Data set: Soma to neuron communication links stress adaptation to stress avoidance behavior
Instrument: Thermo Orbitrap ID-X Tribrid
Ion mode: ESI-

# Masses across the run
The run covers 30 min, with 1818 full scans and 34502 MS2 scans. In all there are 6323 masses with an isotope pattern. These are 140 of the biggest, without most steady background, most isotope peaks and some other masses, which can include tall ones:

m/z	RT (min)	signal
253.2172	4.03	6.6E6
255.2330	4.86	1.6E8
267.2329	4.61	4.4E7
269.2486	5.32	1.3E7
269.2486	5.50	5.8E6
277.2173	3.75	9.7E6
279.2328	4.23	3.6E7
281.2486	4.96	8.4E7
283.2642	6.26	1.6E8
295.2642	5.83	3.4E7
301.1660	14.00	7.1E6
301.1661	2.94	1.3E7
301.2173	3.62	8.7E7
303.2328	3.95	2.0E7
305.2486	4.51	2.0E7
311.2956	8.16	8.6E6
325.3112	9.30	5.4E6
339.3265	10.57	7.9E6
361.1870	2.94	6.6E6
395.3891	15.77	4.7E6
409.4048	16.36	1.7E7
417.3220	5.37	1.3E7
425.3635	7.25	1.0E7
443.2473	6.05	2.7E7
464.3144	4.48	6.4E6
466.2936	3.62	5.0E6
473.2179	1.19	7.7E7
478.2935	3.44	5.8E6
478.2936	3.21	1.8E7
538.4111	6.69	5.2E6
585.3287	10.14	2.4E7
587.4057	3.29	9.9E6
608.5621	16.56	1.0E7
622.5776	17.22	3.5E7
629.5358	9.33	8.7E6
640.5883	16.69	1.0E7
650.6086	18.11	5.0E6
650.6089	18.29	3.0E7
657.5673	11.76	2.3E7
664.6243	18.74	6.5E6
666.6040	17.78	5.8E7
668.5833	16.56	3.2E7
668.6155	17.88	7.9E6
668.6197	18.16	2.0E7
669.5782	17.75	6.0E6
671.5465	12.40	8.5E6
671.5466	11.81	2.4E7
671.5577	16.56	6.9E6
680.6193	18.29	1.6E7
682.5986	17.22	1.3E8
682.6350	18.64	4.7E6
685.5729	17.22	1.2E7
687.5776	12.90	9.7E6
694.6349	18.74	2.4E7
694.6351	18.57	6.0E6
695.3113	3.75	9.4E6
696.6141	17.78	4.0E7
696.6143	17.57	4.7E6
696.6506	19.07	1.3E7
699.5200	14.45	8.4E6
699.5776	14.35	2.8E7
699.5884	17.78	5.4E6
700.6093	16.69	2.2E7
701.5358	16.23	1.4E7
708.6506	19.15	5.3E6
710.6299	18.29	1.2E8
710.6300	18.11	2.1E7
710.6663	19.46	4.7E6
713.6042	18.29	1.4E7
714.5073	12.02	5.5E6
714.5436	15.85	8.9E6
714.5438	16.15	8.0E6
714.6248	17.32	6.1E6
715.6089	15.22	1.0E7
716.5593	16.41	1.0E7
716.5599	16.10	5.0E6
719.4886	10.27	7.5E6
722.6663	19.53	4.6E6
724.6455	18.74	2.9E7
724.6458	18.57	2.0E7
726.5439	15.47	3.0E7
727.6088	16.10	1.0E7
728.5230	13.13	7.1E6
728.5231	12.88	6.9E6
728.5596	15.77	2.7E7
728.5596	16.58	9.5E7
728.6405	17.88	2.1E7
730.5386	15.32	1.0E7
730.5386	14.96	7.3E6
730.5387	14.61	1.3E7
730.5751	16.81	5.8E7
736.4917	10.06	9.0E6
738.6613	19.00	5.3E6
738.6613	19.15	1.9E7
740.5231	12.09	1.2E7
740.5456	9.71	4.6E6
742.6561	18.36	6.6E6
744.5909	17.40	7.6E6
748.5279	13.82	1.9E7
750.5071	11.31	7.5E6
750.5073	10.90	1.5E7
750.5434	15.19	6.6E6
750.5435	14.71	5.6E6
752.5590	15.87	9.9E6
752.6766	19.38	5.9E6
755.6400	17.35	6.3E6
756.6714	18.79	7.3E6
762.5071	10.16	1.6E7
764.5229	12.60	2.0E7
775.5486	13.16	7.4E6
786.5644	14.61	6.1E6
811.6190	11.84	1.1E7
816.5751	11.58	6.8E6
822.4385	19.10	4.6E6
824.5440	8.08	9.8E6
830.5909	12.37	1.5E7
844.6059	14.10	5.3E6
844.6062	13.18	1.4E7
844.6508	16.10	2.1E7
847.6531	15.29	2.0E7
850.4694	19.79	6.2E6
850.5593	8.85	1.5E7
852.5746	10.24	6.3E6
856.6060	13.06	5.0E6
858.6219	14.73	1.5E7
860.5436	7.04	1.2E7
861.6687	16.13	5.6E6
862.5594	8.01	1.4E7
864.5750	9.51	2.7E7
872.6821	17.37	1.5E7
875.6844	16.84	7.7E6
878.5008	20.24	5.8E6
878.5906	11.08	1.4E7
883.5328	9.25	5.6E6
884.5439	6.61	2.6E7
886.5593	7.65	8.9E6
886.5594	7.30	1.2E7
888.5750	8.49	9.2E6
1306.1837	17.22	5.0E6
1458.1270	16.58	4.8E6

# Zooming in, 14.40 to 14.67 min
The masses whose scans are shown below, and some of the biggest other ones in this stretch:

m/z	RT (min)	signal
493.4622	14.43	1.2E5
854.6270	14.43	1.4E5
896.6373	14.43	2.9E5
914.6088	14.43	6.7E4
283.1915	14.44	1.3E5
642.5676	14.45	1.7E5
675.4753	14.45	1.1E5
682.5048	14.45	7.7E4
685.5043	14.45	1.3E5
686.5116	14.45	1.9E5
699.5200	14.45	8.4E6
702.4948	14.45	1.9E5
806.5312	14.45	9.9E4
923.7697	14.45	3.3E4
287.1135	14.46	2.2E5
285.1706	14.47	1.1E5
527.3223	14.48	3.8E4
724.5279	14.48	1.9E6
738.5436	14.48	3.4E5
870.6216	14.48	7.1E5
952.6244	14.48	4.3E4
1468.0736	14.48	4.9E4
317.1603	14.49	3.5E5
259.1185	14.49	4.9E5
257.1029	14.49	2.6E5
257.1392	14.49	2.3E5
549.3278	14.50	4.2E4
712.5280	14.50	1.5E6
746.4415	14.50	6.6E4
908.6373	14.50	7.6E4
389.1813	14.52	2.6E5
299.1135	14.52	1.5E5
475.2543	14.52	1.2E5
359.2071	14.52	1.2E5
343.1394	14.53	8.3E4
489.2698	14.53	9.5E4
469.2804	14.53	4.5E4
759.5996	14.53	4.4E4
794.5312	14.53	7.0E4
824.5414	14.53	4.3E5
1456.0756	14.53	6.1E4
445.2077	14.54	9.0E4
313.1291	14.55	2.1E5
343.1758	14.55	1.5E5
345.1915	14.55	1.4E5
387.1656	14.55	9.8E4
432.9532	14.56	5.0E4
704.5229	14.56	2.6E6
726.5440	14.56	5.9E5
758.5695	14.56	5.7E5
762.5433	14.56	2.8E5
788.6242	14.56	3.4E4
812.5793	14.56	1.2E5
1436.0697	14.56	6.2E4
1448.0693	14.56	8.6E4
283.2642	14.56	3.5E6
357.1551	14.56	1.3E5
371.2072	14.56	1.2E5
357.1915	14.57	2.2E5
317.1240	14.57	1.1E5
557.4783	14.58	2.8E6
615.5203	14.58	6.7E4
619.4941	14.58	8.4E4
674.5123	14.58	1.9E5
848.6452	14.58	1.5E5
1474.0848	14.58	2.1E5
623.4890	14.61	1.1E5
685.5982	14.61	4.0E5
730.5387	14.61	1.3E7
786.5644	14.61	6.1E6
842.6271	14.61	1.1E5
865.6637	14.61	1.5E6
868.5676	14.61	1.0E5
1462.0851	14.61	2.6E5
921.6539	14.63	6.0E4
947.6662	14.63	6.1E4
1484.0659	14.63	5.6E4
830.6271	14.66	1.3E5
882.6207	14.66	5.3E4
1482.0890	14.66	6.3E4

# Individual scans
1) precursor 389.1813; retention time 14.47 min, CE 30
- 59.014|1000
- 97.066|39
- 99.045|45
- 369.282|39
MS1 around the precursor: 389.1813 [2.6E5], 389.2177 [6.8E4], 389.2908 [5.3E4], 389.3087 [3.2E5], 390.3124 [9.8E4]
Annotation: Composition C18H29O9-; not identified further. (p = 0.93).
Peak formulas, by exact mass: m/z 99.045 C5H7O2-; m/z 59.014 C2H3O2-

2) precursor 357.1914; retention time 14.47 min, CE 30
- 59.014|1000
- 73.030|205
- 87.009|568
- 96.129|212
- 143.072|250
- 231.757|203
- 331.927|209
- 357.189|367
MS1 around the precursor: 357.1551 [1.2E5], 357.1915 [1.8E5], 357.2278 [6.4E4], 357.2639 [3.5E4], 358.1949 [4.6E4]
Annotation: Composition C18H29O7-; not identified further. (p = 0.98).
Peak formulas, by exact mass: m/z 357.189 C18H29O7- (precursor); m/z 143.072 C7H11O3-; m/z 87.009 C3H3O3-; m/z 73.030 C3H5O2-; m/z 59.014 C2H3O2-

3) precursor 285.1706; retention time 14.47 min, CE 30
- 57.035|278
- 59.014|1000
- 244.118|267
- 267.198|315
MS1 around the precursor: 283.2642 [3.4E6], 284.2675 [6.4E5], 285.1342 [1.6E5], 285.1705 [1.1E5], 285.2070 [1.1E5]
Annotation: Composition C15H25O5-; not identified further. (p = 0.91).
Peak formulas, by exact mass: m/z 59.014 C2H3O2-; m/z 57.035 C3H5O-

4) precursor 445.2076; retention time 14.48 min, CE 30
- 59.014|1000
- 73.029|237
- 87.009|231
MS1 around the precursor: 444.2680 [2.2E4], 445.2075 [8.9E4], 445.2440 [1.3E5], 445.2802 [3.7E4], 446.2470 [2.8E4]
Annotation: Composition C21H33O10-; not identified further. (p = 0.95).
Peak formulas, by exact mass: m/z 87.009 C3H3O3-; m/z 73.029 C3H5O2-; m/z 59.014 C2H3O2-

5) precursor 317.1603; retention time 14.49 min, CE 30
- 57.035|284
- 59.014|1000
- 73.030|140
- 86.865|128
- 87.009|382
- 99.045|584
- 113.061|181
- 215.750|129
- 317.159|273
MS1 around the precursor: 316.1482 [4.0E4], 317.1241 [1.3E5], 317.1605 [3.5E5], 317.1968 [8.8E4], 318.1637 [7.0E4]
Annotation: Composition C15H25O7-; not identified further. (p = 0.92).
Peak formulas, by exact mass: m/z 317.159 C15H25O7- (precursor); m/z 113.061 C6H9O2-; m/z 99.045 C5H7O2-; m/z 87.009 C3H3O3-; m/z 73.030 C3H5O2-; m/z 59.014 C2H3O2-; m/z 57.035 C3H5O-

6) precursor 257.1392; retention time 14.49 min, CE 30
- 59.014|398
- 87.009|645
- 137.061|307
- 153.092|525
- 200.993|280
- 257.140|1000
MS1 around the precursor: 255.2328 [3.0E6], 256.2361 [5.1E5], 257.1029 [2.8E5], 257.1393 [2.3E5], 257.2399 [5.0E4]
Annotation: Composition C13H21O5-; not identified further. (p = 0.95).
Peak formulas, by exact mass: m/z 257.140 C13H21O5- (precursor); m/z 153.092 C9H13O2-; m/z 137.061 C8H9O2-; m/z 87.009 C3H3O3-; m/z 59.014 C2H3O2-

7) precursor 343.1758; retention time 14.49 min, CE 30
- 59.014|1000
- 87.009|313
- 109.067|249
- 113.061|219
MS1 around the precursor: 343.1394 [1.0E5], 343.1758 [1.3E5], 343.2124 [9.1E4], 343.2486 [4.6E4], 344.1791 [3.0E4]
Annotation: Composition C17H27O7-; not identified further. (p = 0.91).
Peak formulas, by exact mass: m/z 113.061 C6H9O2-; m/z 87.009 C3H3O3-; m/z 59.014 C2H3O2-

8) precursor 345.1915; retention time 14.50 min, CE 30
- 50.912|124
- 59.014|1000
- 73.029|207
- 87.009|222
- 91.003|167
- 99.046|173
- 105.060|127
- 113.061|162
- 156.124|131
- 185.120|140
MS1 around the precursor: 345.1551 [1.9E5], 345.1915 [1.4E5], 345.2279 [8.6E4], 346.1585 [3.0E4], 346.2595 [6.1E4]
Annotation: Composition C17H29O7-; not identified further. (p = 0.98).
Peak formulas, by exact mass: m/z 113.061 C6H9O2-; m/z 99.046 C5H7O2-; m/z 91.003 C2H3O4-; m/z 87.009 C3H3O3-; m/z 73.029 C3H5O2-; m/z 59.014 C2H3O2-

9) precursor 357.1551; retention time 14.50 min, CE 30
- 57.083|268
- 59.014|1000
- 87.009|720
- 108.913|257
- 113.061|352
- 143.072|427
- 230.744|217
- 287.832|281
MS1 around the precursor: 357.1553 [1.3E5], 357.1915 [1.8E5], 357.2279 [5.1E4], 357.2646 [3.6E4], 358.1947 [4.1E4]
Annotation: Composition C17H25O8-; not identified further. (p = 0.96).
Peak formulas, by exact mass: m/z 143.072 C7H11O3-; m/z 113.061 C6H9O2-; m/z 87.009 C3H3O3-; m/z 59.014 C2H3O2-

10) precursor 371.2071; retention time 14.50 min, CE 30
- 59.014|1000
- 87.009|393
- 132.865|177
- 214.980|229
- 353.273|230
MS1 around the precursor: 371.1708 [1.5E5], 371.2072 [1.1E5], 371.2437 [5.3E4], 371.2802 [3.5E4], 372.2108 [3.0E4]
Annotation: Composition C19H31O7-; not identified further. (p = 0.96).
Peak formulas, by exact mass: m/z 87.009 C3H3O3-; m/z 59.014 C2H3O2-

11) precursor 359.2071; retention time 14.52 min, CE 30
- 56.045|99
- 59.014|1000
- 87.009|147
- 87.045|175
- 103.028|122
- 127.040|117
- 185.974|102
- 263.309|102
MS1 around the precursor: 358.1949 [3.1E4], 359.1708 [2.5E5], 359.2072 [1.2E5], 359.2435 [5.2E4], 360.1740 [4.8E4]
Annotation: Composition C18H31O7-; not identified further. (p = 0.98).
Peak formulas, by exact mass: m/z 127.040 C6H7O3-; m/z 87.045 C4H7O2-; m/z 87.009 C3H3O3-; m/z 59.014 C2H3O2-

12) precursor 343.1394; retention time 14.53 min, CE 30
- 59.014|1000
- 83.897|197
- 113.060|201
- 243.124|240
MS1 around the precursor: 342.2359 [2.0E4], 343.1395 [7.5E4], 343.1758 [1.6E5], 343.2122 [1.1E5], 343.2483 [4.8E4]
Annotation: Composition C16H23O8-; not identified further. (p = 0.90).
Peak formulas, by exact mass: m/z 243.124 C12H19O5-; m/z 113.060 C6H9O2-; m/z 59.014 C2H3O2-

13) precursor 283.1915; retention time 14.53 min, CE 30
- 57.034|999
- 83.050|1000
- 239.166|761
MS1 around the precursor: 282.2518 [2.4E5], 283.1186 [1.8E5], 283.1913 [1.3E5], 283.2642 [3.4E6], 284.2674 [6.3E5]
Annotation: Composition C16H27O4-; not identified further. (p = 0.98).
Peak formulas, by exact mass: m/z 239.166 C14H23O3- (loss of C2H4O); m/z 83.050 C5H7O-; m/z 57.034 C3H5O-

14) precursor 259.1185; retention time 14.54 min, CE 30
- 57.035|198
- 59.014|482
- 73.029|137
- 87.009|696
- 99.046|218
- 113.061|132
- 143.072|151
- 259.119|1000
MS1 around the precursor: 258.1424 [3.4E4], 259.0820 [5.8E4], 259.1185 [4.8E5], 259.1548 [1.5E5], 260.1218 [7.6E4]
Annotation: Composition C12H19O6-; not identified further. (p = 1.00).
Peak formulas, by exact mass: m/z 259.119 C12H19O6- (precursor); m/z 143.072 C7H11O3-; m/z 113.061 C6H9O2-; m/z 99.046 C5H7O2-; m/z 87.009 C3H3O3-; m/z 73.029 C3H5O2-; m/z 59.014 C2H3O2-; m/z 57.035 C3H5O-

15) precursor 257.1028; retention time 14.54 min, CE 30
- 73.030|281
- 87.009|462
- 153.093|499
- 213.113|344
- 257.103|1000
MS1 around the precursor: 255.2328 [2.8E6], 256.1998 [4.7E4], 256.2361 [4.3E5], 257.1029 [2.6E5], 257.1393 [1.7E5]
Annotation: Composition C12H17O6-; not identified further. (p = 0.98).
Peak formulas, by exact mass: m/z 257.103 C12H17O6- (precursor); m/z 213.113 C11H17O4- (loss of CO2); m/z 153.093 C9H13O2-; m/z 87.009 C3H3O3-; m/z 73.030 C3H5O2-

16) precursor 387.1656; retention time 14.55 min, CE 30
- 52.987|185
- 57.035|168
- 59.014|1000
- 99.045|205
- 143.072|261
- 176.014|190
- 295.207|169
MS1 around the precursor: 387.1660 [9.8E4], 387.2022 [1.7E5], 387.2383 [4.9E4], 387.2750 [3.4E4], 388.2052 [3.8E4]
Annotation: Composition C18H27O9-; not identified further. (p = 0.99).
Peak formulas, by exact mass: m/z 143.072 C7H11O3-; m/z 99.045 C5H7O2-; m/z 59.014 C2H3O2-; m/z 57.035 C3H5O-

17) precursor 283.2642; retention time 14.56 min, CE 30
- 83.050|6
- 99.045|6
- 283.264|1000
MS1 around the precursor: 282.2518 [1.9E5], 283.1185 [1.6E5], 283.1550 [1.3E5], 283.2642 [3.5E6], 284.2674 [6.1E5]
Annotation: Composition C18H35O2-; not identified further. (p = 1.00). Class: Fatty Acyls. Possibly formed in the source.
Peak formulas, by exact mass: m/z 283.264 C18H35O2- (precursor); m/z 99.045 C5H7O2-; m/z 83.050 C5H7O-

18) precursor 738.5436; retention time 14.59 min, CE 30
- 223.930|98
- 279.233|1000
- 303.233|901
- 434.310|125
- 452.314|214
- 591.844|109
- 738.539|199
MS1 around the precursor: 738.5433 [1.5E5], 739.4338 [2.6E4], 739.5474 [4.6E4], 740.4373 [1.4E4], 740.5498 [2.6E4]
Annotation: Best ion formula, uncertain: C42H77NO7P-.
Peak formulas, by exact mass: m/z 738.539 C42H77NO7P- (precursor); m/z 452.314 C22H47NO6P-; m/z 303.233 C20H31O2-; m/z 279.233 C18H31O2-

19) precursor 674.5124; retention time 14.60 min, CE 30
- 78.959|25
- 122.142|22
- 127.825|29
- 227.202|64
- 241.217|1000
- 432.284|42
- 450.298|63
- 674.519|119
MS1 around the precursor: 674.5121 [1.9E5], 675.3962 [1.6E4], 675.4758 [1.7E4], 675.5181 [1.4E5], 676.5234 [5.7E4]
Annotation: Composition C37H73NO7P-; not identified further. (p = 0.97). Class: Glycerophospholipids.
Peak formulas, by exact mass: m/z 674.519 C37H73NO7P- (precursor); m/z 450.298 C22H45NO6P-; m/z 241.217 C15H29O2-; m/z 227.202 C14H27O2-

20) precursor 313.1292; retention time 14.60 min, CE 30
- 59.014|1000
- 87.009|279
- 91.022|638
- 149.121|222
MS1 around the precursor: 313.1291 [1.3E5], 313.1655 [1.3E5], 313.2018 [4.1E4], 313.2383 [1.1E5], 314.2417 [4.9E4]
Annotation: Best ion formula, uncertain: C15H21O7-. This scan alone may not settle the call. (p = 0.71) The spectrum may be mixed.
Peak formulas, by exact mass: m/z 87.009 C3H3O3-; m/z 59.014 C2H3O2-

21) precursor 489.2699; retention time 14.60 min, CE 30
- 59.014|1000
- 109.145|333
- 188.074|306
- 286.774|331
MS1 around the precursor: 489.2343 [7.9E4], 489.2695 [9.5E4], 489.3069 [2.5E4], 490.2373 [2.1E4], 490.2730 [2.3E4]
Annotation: Best ion formula, uncertain: C24H41O10-. Another ion of the same compound would help confirm this. (p = 0.74) The spectrum may be mixed.
Peak formulas, by exact mass: m/z 59.014 C2H3O2-

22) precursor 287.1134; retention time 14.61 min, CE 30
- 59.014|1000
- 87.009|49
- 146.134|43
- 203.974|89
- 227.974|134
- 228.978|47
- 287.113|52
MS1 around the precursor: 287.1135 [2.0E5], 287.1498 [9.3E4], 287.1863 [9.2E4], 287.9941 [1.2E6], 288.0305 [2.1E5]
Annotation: Best ion formula, uncertain: C13H19O7-. (p = 0.56).
Peak formulas, by exact mass: m/z 287.113 C13H19O7- (precursor); m/z 87.009 C3H3O3-; m/z 59.014 C2H3O2-

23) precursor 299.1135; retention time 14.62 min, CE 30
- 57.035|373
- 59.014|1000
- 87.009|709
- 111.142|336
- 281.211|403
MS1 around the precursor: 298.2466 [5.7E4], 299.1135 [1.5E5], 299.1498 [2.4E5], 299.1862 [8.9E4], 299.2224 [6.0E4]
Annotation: Best ion formula, uncertain: C14H19O7-. (p = 0.88) The spectrum may be mixed.
Peak formulas, by exact mass: m/z 87.009 C3H3O3-; m/z 59.014 C2H3O2-; m/z 57.035 C3H5O-

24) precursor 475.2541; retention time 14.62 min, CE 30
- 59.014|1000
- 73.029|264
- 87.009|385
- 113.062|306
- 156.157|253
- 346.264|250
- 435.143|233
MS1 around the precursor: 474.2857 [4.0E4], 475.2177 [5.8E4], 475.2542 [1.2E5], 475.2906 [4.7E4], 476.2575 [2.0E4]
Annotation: Best ion formula, uncertain: C23H39O10-. (p = 0.73).
Peak formulas, by exact mass: m/z 113.062 C6H9O2-; m/z 87.009 C3H3O3-; m/z 73.029 C3H5O2-; m/z 59.014 C2H3O2-

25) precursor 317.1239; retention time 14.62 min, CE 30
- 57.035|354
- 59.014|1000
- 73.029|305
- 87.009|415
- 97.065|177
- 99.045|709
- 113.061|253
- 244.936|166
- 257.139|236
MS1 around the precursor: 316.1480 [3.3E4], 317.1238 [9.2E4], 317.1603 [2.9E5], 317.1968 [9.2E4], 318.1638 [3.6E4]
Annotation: Best ion formula, uncertain: C14H21O8-. (p = 0.57) The spectrum may be mixed.
Peak formulas, by exact mass: m/z 113.061 C6H9O2-; m/z 99.045 C5H7O2-; m/z 97.065 C6H9O-; m/z 87.009 C3H3O3-; m/z 73.029 C3H5O2-; m/z 59.014 C2H3O2-; m/z 57.035 C3H5O-

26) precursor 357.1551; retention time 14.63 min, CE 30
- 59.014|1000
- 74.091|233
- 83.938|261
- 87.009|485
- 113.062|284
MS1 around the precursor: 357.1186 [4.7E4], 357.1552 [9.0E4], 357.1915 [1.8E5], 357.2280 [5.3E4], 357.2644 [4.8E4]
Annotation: Best ion formula, uncertain: C17H25O8-. (p = 0.88) The spectrum may be mixed.
Peak formulas, by exact mass: m/z 87.009 C3H3O3-; m/z 59.014 C2H3O2-

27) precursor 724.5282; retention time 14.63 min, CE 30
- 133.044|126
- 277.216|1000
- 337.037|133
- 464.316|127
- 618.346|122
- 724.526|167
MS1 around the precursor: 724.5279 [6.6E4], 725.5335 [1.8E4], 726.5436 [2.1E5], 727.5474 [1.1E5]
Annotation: Likely the lipid PE O-36:4 (C41H76NO7P, [M-H]-). (p = 0.72).
Peak formulas, by exact mass: m/z 724.526 C41H75NO7P- (precursor); m/z 464.316 C23H47NO6P-; m/z 277.216 C18H29O2-

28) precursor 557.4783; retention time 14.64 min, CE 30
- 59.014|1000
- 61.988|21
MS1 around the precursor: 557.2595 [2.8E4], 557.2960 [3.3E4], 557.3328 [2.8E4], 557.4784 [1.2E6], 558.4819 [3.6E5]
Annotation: Best ion formula, uncertain: C33H65O6-. This scan alone may not settle the call. (p = 0.88).
Peak formulas, by exact mass: m/z 59.014 C2H3O2-

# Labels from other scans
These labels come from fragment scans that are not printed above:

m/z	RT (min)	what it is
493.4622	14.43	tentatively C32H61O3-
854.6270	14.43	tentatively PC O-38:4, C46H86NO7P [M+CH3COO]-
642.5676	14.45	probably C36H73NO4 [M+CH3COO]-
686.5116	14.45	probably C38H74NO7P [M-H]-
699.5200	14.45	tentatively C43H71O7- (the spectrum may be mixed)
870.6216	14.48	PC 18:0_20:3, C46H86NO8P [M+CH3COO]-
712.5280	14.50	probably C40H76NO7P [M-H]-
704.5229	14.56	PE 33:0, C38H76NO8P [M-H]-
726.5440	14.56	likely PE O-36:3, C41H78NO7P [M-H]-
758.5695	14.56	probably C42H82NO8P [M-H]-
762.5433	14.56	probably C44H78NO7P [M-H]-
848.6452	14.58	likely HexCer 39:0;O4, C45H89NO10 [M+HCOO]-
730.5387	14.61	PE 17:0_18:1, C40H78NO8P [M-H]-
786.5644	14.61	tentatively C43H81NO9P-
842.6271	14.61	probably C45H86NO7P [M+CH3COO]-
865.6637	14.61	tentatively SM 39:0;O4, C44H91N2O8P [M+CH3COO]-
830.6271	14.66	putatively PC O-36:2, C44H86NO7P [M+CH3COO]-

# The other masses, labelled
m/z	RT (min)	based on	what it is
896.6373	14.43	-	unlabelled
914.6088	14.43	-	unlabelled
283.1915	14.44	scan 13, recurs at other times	C16H27O4- (perhaps background, or a peak's tail)
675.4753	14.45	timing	probably [M+Cl]- of the molecule that gives 699.5200 (tentatively C41H68O5)
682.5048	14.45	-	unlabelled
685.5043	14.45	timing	probably [M+HCOO]- of the molecule that gives 699.5200 (tentatively C41H68O5)
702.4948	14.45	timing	probably [M+NO3]- of the molecule that gives 699.5200 (tentatively C41H68O5)
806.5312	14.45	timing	probably [M-H+CH3COONa]- of the molecule that gives 724.5279 (likely PE O-36:4)
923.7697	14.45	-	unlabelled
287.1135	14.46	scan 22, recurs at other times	tentatively C13H19O7- (perhaps background, or a peak's tail)
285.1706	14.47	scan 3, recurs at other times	C15H25O5- (perhaps background, or a peak's tail)
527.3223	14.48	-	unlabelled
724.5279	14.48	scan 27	likely PE O-36:4, C41H76NO7P [M-H]-
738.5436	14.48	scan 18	tentatively C42H77NO7P-
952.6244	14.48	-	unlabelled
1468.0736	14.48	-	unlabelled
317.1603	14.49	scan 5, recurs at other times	C15H25O7- (perhaps background, or a peak's tail)
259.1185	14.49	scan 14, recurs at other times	C12H19O6- (perhaps background, or a peak's tail)
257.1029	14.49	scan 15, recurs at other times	C12H17O6- (perhaps background, or a peak's tail)
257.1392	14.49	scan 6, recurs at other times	C13H21O5- (perhaps background, or a peak's tail)
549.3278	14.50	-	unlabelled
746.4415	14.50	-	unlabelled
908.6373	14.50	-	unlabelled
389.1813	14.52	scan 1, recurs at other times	C18H29O9- (perhaps background, or a peak's tail)
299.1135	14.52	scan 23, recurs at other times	tentatively C14H19O7- (the spectrum may be mixed) (perhaps background, or a peak's tail)
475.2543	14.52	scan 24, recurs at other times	tentatively C23H39O10- (perhaps background, or a peak's tail)
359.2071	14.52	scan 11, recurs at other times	C18H31O7- (perhaps background, or a peak's tail)
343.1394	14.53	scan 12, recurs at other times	C16H23O8- (perhaps background, or a peak's tail)
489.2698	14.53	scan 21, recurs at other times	tentatively C24H41O10- (the spectrum may be mixed) (perhaps background, or a peak's tail)
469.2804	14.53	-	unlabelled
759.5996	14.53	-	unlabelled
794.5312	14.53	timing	probably [M-H+HCOONa]- of the molecule that gives 726.5440 (likely PE O-36:3)
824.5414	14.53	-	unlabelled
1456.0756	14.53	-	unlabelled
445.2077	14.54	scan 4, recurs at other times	C21H33O10- (perhaps background, or a peak's tail)
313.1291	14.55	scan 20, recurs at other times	tentatively C15H21O7- (the spectrum may be mixed) (perhaps background, or a peak's tail)
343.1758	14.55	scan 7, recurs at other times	C17H27O7- (perhaps background, or a peak's tail)
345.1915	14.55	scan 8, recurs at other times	C17H29O7- (perhaps background, or a peak's tail)
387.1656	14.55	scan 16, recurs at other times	C18H27O9- (perhaps background, or a peak's tail)
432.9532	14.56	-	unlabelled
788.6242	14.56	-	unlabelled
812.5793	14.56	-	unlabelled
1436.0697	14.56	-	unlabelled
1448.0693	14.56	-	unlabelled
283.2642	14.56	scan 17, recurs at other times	C18H35O2- (perhaps background, or a peak's tail)
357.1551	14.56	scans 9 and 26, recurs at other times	C17H25O8- (perhaps background, or a peak's tail)
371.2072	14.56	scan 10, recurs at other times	C19H31O7- (perhaps background, or a peak's tail)
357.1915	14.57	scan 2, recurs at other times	C18H29O7- (perhaps background, or a peak's tail)
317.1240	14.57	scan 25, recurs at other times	tentatively C14H21O8- (the spectrum may be mixed) (perhaps background, or a peak's tail)
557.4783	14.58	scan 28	tentatively C33H65O6-
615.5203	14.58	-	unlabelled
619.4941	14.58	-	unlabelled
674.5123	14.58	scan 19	C37H73NO7P-
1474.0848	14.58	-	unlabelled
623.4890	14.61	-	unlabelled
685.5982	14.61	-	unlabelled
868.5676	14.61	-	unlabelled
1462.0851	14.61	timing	probably [2M-H]- of the molecule that gives 730.5387 (PE 17:0_18:1)
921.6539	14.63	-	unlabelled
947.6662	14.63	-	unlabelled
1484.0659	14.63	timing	probably [2M+Na-2H]- of the molecule that gives 730.5387 (PE 17:0_18:1)
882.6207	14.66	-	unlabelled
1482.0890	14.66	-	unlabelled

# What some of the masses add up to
- At 14.45 min, 4 masses probably come from one molecule, C41H68O5: 699.5200 [M+CH3COO]-, 685.5043 [M+HCOO]-, 675.4753 [M+Cl]- and 702.4948 [M+NO3]-.
- At 14.48 min, 2 masses probably come from one molecule, likely PE O-36:4 (C41H76NO7P): 724.5279 [M-H]- and 806.5312 [M-H+CH3COONa]-.
- At 14.56 min, 2 masses probably come from one molecule, likely PE O-36:3 (C41H78NO7P): 726.5440 [M-H]- and 794.5312 [M-H+HCOONa]-.
- At 14.61 min, 3 masses probably come from one molecule, PE 17:0_18:1 (C40H78NO8P): 730.5387 [M-H]-, 1462.0851 [2M-H]- and 1484.0659 [2M+Na-2H]-.